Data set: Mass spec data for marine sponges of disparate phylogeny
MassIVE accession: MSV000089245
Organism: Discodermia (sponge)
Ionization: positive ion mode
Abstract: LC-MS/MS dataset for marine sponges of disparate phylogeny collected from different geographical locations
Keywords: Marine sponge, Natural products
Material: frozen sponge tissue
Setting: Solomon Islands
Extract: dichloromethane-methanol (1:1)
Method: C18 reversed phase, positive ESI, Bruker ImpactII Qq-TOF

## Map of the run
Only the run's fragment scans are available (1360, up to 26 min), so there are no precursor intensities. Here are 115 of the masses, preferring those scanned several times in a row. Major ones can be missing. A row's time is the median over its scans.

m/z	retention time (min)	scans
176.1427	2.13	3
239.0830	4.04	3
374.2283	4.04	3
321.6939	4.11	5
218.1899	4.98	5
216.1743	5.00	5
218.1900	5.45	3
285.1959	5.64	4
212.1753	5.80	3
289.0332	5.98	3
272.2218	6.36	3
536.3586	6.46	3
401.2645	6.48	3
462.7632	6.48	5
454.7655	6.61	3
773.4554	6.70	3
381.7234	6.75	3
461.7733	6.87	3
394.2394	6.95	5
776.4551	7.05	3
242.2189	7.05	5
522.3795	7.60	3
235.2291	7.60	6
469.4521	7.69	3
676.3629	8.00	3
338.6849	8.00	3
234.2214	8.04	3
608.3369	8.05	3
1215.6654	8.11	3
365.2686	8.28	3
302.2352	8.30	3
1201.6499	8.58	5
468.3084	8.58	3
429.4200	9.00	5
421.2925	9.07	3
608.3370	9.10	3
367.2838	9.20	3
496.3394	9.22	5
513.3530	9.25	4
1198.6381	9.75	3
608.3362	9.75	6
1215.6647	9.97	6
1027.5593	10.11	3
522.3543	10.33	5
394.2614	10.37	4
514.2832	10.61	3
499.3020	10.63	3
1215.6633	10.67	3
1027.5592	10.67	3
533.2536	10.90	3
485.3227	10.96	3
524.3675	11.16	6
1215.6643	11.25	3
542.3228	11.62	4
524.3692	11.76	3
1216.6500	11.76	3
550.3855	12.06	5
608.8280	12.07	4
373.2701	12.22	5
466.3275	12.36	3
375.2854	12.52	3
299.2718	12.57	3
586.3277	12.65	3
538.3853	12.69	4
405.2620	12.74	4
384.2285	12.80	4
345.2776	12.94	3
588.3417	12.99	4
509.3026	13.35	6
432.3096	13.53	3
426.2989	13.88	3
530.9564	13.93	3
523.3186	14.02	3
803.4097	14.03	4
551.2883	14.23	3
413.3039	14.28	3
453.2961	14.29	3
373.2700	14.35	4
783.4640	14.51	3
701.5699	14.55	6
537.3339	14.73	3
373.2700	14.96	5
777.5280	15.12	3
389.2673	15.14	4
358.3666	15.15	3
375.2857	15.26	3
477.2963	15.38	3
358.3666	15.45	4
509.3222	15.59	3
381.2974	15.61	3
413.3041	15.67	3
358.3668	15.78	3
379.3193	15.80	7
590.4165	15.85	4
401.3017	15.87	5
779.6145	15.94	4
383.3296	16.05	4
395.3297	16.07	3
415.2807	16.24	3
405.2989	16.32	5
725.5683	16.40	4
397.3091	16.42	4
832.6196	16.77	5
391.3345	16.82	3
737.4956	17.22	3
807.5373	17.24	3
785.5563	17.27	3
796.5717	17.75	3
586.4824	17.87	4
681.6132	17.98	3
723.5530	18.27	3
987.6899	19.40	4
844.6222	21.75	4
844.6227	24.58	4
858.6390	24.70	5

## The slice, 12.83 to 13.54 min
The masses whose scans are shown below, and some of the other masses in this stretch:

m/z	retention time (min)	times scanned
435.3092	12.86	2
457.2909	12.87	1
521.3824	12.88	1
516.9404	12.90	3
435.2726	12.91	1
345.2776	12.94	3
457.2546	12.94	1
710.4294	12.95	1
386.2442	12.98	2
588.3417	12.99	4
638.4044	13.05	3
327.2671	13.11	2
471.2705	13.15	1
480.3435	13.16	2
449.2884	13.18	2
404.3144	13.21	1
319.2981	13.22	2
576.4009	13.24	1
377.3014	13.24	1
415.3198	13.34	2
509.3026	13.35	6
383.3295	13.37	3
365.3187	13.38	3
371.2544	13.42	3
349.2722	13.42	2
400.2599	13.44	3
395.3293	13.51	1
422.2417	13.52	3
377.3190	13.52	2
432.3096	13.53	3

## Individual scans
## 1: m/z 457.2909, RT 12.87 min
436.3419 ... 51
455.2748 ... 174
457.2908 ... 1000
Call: The ion is C26H42NaO5+. This ion alone may not settle the call.

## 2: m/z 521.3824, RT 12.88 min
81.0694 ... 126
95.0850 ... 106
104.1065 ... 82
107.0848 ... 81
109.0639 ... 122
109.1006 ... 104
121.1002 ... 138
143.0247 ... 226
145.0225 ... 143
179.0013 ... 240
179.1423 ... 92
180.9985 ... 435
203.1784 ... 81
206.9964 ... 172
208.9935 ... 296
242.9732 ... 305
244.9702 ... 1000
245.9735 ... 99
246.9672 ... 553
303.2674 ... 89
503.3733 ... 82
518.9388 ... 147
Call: Ion formula probably C31H53O6+. Some main peaks are unassigned, so the spectrum may be mixed.

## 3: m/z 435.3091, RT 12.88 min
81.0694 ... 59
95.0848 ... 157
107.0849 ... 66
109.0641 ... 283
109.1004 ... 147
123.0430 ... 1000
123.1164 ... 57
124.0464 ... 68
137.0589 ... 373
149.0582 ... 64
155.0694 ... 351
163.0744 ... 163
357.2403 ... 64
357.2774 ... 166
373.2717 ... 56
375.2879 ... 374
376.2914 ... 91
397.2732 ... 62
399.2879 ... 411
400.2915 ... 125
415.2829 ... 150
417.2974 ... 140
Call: The ion is C26H43O5+. Confidence 1.00.
Peaks: 417.2974 = C26H41O4+; 399.2879 = C26H39O3+; 375.2879 = C24H39O3+; 373.2717 = C24H37O3+; 357.2774 = C24H37O2+; 357.2403 = C23H33O3+; 163.0744 = C10H11O2+; 155.0694 = C8H11O3+; 149.0582 = C9H9O2+; 137.0589 = C8H9O2+; 123.1164 = C9H15+; 123.0430 = C7H7O2+; 109.1004 = C8H13+; 109.0641 = C7H9O+; 107.0849 = C8H11+; 95.0848 = C7H11+; 81.0694 = C6H9+

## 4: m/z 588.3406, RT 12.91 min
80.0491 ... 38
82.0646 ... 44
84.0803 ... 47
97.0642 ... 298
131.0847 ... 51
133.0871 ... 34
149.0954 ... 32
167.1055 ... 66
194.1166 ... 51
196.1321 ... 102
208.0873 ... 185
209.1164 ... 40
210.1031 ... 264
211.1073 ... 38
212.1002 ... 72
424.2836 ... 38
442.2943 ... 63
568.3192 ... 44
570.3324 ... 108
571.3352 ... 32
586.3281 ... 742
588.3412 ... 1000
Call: Small ions: 131.0847 C10H11+, 84.0803 C5H10N+, 82.0646 C5H8N+, 80.0491 C5H6N+. Ranked ion formulas (unconfirmed): C35H46N3O5+, score 0.17.

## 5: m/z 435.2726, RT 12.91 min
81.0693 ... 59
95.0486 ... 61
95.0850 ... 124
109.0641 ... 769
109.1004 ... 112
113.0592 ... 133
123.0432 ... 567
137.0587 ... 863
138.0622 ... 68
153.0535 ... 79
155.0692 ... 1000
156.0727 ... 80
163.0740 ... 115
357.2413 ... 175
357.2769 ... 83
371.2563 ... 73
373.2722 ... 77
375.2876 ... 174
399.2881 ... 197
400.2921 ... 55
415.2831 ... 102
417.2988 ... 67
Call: Ion formula probably C25H39O6+. Confidence 0.77.
Peaks: 373.2722 = C24H37O3+; 371.2563 = C24H35O3+; 357.2769 = C24H37O2+; 357.2413 = C23H33O3+; 163.0740 = C10H11O2+; 155.0692 = C8H11O3+; 153.0535 = C8H9O3+; 137.0587 = C8H9O2+; 123.0432 = C7H7O2+; 113.0592 = C6H9O2+; 109.1004 = C8H13+; 109.0641 = C7H9O+; 95.0850 = C7H11+; 95.0486 = C6H7O+; 81.0693 = C6H9+

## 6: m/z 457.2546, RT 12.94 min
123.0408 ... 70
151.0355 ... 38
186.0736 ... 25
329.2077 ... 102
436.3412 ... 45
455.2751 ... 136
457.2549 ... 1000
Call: C25H38NaO6+; most likely C25H38O6 as [M+Na]+. No structure assigned. Confidence 0.90.
Peaks: 457.2549 = precursor; 151.0355 = C6H8NaO3+; 123.0408 = C5H8NaO2+

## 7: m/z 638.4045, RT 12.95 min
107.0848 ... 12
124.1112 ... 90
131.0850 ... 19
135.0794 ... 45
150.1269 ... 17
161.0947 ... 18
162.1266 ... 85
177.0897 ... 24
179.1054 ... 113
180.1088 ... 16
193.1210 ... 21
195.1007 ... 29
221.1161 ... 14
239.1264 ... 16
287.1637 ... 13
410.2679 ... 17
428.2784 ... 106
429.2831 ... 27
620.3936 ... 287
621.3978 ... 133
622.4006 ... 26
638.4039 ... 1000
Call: Ion formula probably C38H56NO7+. Confidence 0.66.
Peaks: 638.4039 = precursor; 620.3936 = C38H54NO6+; 428.2784 = C26H38NO4+; 410.2679 = C26H36NO3+; 287.1637 = C18H23O3+; 239.1264 = C13H19O4+; 221.1161 = C13H17O3+; 195.1007 = C11H15O3+; 193.1210 = C12H17O2+; 179.1054 = C11H15O2+; 177.0897 = C11H13O2+; 162.1266 = C11H16N+; 161.0947 = C11H13O+; 150.1269 = C10H16N+; 135.0794 = C9H11O+; 131.0850 = C10H11+; 124.1112 = C8H14N+; 107.0848 = C8H11+

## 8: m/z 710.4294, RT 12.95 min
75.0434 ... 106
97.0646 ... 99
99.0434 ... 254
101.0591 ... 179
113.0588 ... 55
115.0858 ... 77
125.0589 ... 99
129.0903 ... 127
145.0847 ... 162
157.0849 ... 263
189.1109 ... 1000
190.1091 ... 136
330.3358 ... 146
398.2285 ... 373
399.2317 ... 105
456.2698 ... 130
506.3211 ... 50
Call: Small ions: 115.0858 C5H11N2O+, 75.0434 C3H7O2+.

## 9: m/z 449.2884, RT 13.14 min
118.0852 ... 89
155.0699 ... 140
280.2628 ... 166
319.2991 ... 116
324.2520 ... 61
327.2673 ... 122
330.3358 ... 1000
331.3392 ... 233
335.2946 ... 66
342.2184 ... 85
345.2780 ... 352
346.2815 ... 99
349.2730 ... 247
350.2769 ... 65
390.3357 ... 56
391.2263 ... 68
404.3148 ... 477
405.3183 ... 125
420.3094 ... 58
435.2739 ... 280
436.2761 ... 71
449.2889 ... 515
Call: Ion formula probably C26H41O6+.

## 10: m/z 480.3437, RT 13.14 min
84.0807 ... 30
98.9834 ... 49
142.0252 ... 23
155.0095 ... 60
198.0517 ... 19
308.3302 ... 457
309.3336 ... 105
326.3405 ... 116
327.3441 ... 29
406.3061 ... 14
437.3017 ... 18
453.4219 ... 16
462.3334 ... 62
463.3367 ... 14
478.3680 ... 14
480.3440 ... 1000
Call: Likely the lipid LPE O-19:1 (C24H50NO6P, [M+H]+). Confidence 0.85.
Peaks: 480.3440 = precursor; 462.3334 = C24H49NO5P+; 326.3405 = C21H44NO+; 308.3302 = C21H42N+; 198.0517 = C5H13NO5P+; 155.0095 = C3H8O5P+; 142.0252 = C2H9NO4P+; 98.9834 = H4O4P+; 84.0807 = C5H10N+

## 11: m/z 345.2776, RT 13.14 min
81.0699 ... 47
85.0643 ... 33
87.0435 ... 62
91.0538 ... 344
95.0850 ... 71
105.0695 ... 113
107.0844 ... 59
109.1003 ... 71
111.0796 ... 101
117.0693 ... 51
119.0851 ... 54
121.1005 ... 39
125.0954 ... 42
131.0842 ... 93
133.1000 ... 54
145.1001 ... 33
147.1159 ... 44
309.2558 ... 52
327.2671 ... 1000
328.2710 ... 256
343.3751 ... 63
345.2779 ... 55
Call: The ion is C23H37O2+. Confidence 0.99.
Peaks: 345.2779 = precursor; 327.2671 = C23H35O+; 309.2558 = C23H33+; 147.1159 = C11H15+; 133.1000 = C10H13+; 131.0842 = C10H11+; 125.0954 = C8H13O+; 119.0851 = C9H11+; 117.0693 = C9H9+; 111.0796 = C7H11O+; 109.1003 = C8H13+; 107.0844 = C8H11+; 105.0695 = C8H9+; 95.0850 = C7H11+; 91.0538 = C7H7+; 87.0435 = C4H7O2+; 81.0699 = C6H9+

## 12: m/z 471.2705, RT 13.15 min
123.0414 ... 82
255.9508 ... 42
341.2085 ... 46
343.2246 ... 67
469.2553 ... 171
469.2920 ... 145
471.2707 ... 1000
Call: C26H40NaO6+; most likely C26H40O6 as [M+Na]+. No structure assigned.

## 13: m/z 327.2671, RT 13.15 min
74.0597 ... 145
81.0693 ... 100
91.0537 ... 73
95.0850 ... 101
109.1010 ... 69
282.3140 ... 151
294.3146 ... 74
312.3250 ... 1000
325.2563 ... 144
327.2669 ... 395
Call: The ion is C23H35O+. This ion alone may not settle the call. Some main peaks are unassigned, so the spectrum may be mixed.

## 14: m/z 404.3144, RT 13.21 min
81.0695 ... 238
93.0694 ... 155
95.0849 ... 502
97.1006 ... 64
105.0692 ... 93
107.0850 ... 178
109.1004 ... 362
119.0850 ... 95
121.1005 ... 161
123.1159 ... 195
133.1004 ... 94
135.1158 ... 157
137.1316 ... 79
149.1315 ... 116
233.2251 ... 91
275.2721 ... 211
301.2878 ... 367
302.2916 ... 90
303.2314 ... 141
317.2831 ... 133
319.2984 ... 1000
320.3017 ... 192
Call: Ion formula probably C25H42NO3+. Confidence 0.83.
Peaks: 319.2984 = C22H39O+; 317.2831 = C22H37O+; 303.2314 = C20H31O2+; 301.2878 = C22H37+; 275.2721 = C20H35+; 233.2251 = C17H29+; 149.1315 = C11H17+; 137.1316 = C10H17+; 135.1158 = C10H15+; 133.1004 = C10H13+; 123.1159 = C9H15+; 121.1005 = C9H13+; 119.0850 = C9H11+; 109.1004 = C8H13+; 107.0850 = C8H11+; 105.0692 = C8H9+; 97.1006 = C7H13+; 95.0849 = C7H11+; 93.0694 = C7H9+; 81.0695 = C6H9+

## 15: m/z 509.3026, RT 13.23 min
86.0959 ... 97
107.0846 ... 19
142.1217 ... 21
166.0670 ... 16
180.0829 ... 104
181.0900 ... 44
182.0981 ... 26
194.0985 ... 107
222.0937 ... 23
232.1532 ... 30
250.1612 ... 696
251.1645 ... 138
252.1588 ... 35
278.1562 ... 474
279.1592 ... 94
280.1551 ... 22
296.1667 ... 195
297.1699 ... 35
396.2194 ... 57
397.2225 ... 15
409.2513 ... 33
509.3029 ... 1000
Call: Small ions: 86.0959 C5H12N+. Ranked ion formulas (unconfirmed): C27H45N2O5S+, score 0.24.

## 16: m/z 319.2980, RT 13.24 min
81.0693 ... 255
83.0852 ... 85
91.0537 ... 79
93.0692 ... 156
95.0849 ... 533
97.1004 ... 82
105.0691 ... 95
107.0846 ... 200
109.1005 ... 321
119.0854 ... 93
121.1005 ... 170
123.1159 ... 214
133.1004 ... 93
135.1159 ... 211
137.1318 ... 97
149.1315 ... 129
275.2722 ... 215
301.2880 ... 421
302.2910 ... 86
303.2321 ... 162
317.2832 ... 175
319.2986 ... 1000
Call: The ion is C22H39O+. Confidence 1.00. Likely class: Fatty Acyls.
Peaks: 319.2986 = precursor; 301.2880 = C22H37+; 275.2722 = C20H35+; 149.1315 = C11H17+; 137.1318 = C10H17+; 135.1159 = C10H15+; 133.1004 = C10H13+; 123.1159 = C9H15+; 121.1005 = C9H13+; 119.0854 = C9H11+; 109.1005 = C8H13+; 107.0846 = C8H11+; 105.0691 = C8H9+; 97.1004 = C7H13+; 95.0849 = C7H11+; 93.0692 = C7H9+; 91.0537 = C7H7+; 83.0852 = C6H11+; 81.0693 = C6H9+

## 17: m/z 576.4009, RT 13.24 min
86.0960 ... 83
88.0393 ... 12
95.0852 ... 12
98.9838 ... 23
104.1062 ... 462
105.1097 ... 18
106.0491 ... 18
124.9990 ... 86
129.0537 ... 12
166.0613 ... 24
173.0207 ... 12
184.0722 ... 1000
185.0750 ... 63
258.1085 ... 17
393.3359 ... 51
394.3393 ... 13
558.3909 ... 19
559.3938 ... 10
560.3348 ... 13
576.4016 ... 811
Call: [M+H]+ of LPC 22:2, C30H58NO7P (rule-based lipid annotation).
Peaks: 576.4016 = precursor; 393.3359 = C25H45O3+; 184.0722 = C5H15NO4P+; 124.9990 = C2H6O4P+; 104.1062 = C5H14NO+; 86.0960 = C5H12N+

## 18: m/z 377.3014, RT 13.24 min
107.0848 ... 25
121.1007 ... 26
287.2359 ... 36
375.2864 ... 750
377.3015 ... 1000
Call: Ion formula probably C22H42NaO3+.

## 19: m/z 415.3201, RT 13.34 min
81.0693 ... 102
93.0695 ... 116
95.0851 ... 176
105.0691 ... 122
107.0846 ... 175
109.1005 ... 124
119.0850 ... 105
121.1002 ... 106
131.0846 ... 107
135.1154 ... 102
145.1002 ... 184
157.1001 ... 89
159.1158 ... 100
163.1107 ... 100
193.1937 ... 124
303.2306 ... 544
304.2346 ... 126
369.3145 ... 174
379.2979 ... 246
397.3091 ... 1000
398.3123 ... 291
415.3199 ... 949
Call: The ion is C27H43O3+. Confidence 1.00.
Peaks: 415.3199 = precursor; 397.3091 = C27H41O2+; 379.2979 = C27H39O+; 369.3145 = C26H41O+; 303.2306 = C20H31O2+; 193.1937 = C14H25+; 163.1107 = C11H15O+; 159.1158 = C12H15+; 157.1001 = C12H13+; 145.1002 = C11H13+; 135.1154 = C10H15+; 131.0846 = C10H11+; 121.1002 = C9H13+; 119.0850 = C9H11+; 109.1005 = C8H13+; 107.0846 = C8H11+; 105.0691 = C8H9+; 95.0851 = C7H11+; 93.0695 = C7H9+; 81.0693 = C6H9+

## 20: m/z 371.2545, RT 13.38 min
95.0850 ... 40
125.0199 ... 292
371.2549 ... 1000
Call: The ion is C22H36NaO3+. This ion alone may not settle the call. Confidence 0.98.
Peaks: 371.2549 = precursor; 125.0199 = C4H6NaO3+; 95.0850 = C7H11+

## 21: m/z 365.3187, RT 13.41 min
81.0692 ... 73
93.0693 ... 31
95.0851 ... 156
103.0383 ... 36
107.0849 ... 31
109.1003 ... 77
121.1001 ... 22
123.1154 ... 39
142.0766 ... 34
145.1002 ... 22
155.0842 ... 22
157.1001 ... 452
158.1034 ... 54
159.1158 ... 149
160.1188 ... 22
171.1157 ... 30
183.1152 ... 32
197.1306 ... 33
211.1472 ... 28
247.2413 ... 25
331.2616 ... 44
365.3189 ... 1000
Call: C27H41+; most likely C27H44O2 as [M+H-2H2O]+. No structure assigned. Confidence 0.80. Likely class: Steroids and steroid derivatives.
Peaks: 365.3189 = precursor; 247.2413 = C18H31+; 211.1472 = C16H19+; 197.1306 = C15H17+; 183.1152 = C14H15+; 171.1157 = C13H15+; 159.1158 = C12H15+; 157.1001 = C12H13+; 155.0842 = C12H11+; 145.1002 = C11H13+; 123.1154 = C9H15+; 121.1001 = C9H13+; 109.1003 = C8H13+; 107.0849 = C8H11+; 95.0851 = C7H11+; 93.0693 = C7H9+; 81.0692 = C6H9+

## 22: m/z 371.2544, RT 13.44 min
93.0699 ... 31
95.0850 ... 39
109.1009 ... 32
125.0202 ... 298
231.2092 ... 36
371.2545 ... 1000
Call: Ion formula probably C22H36NaO3+. Confidence 0.53.
Peaks: 371.2545 = precursor; 231.2092 = C17H27+; 125.0202 = C4H6NaO3+; 109.1009 = C8H13+; 95.0850 = C7H11+; 93.0699 = C7H9+

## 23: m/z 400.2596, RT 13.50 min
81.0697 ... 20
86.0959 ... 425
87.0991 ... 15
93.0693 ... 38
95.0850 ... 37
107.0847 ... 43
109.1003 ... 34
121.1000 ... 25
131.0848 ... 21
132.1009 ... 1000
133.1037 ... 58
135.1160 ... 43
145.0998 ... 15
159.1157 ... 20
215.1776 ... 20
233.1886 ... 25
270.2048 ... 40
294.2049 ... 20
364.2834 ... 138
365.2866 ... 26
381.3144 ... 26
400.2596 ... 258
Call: Ion formula probably C26H35NNaO+. This ion alone may not settle the call. Some main peaks are unassigned, so the spectrum may be mixed.

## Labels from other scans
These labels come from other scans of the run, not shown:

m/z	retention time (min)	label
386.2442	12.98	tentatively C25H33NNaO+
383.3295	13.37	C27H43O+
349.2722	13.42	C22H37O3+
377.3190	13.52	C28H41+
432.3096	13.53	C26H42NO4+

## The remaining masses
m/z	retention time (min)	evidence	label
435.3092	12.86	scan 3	C26H43O5+
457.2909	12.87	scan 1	probably C26H42NaO5+
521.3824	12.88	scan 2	tentatively C31H53O6+ (the spectrum may be mixed)
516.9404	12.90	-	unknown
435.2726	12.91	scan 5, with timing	probably [M+H]+ of the molecule that gives 457.2546 (C25H38O6)
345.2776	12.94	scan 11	C23H37O2+
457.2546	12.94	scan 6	probably C25H38O6 [M+Na]+
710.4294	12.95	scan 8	unknown
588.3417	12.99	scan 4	unknown
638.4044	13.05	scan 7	tentatively C38H56NO7+
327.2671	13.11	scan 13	probably C23H35O+ (the spectrum may be mixed)
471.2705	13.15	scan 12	probably C26H40O6 [M+Na]+
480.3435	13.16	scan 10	likely LPE O-19:1, C24H50NO6P [M+H]+
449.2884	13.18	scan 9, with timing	probably [M+H]+ of the molecule that gives 471.2705 (C26H40O6)
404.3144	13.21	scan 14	tentatively C25H42NO3+
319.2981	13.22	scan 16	C22H39O+
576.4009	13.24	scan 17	LPC 22:2, C30H58NO7P [M+H]+
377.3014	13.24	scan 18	tentatively C22H42NaO3+
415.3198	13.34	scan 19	C27H43O3+
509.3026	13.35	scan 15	unknown
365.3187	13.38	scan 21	probably C27H44O2 [M+H-2H2O]+
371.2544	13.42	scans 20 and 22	probably C22H36NaO3+
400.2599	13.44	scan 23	tentatively C26H35NNaO+ (the spectrum may be mixed)
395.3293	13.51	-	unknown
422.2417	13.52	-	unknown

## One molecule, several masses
- At 12.94 min, 2 masses probably come from one molecule, C25H38O6: 457.2546 [M+Na]+ and 435.2726 [M+H]+.
- At 13.15 min, 2 masses probably come from one molecule, C26H40O6: 471.2705 [M+Na]+ and 449.2884 [M+H]+.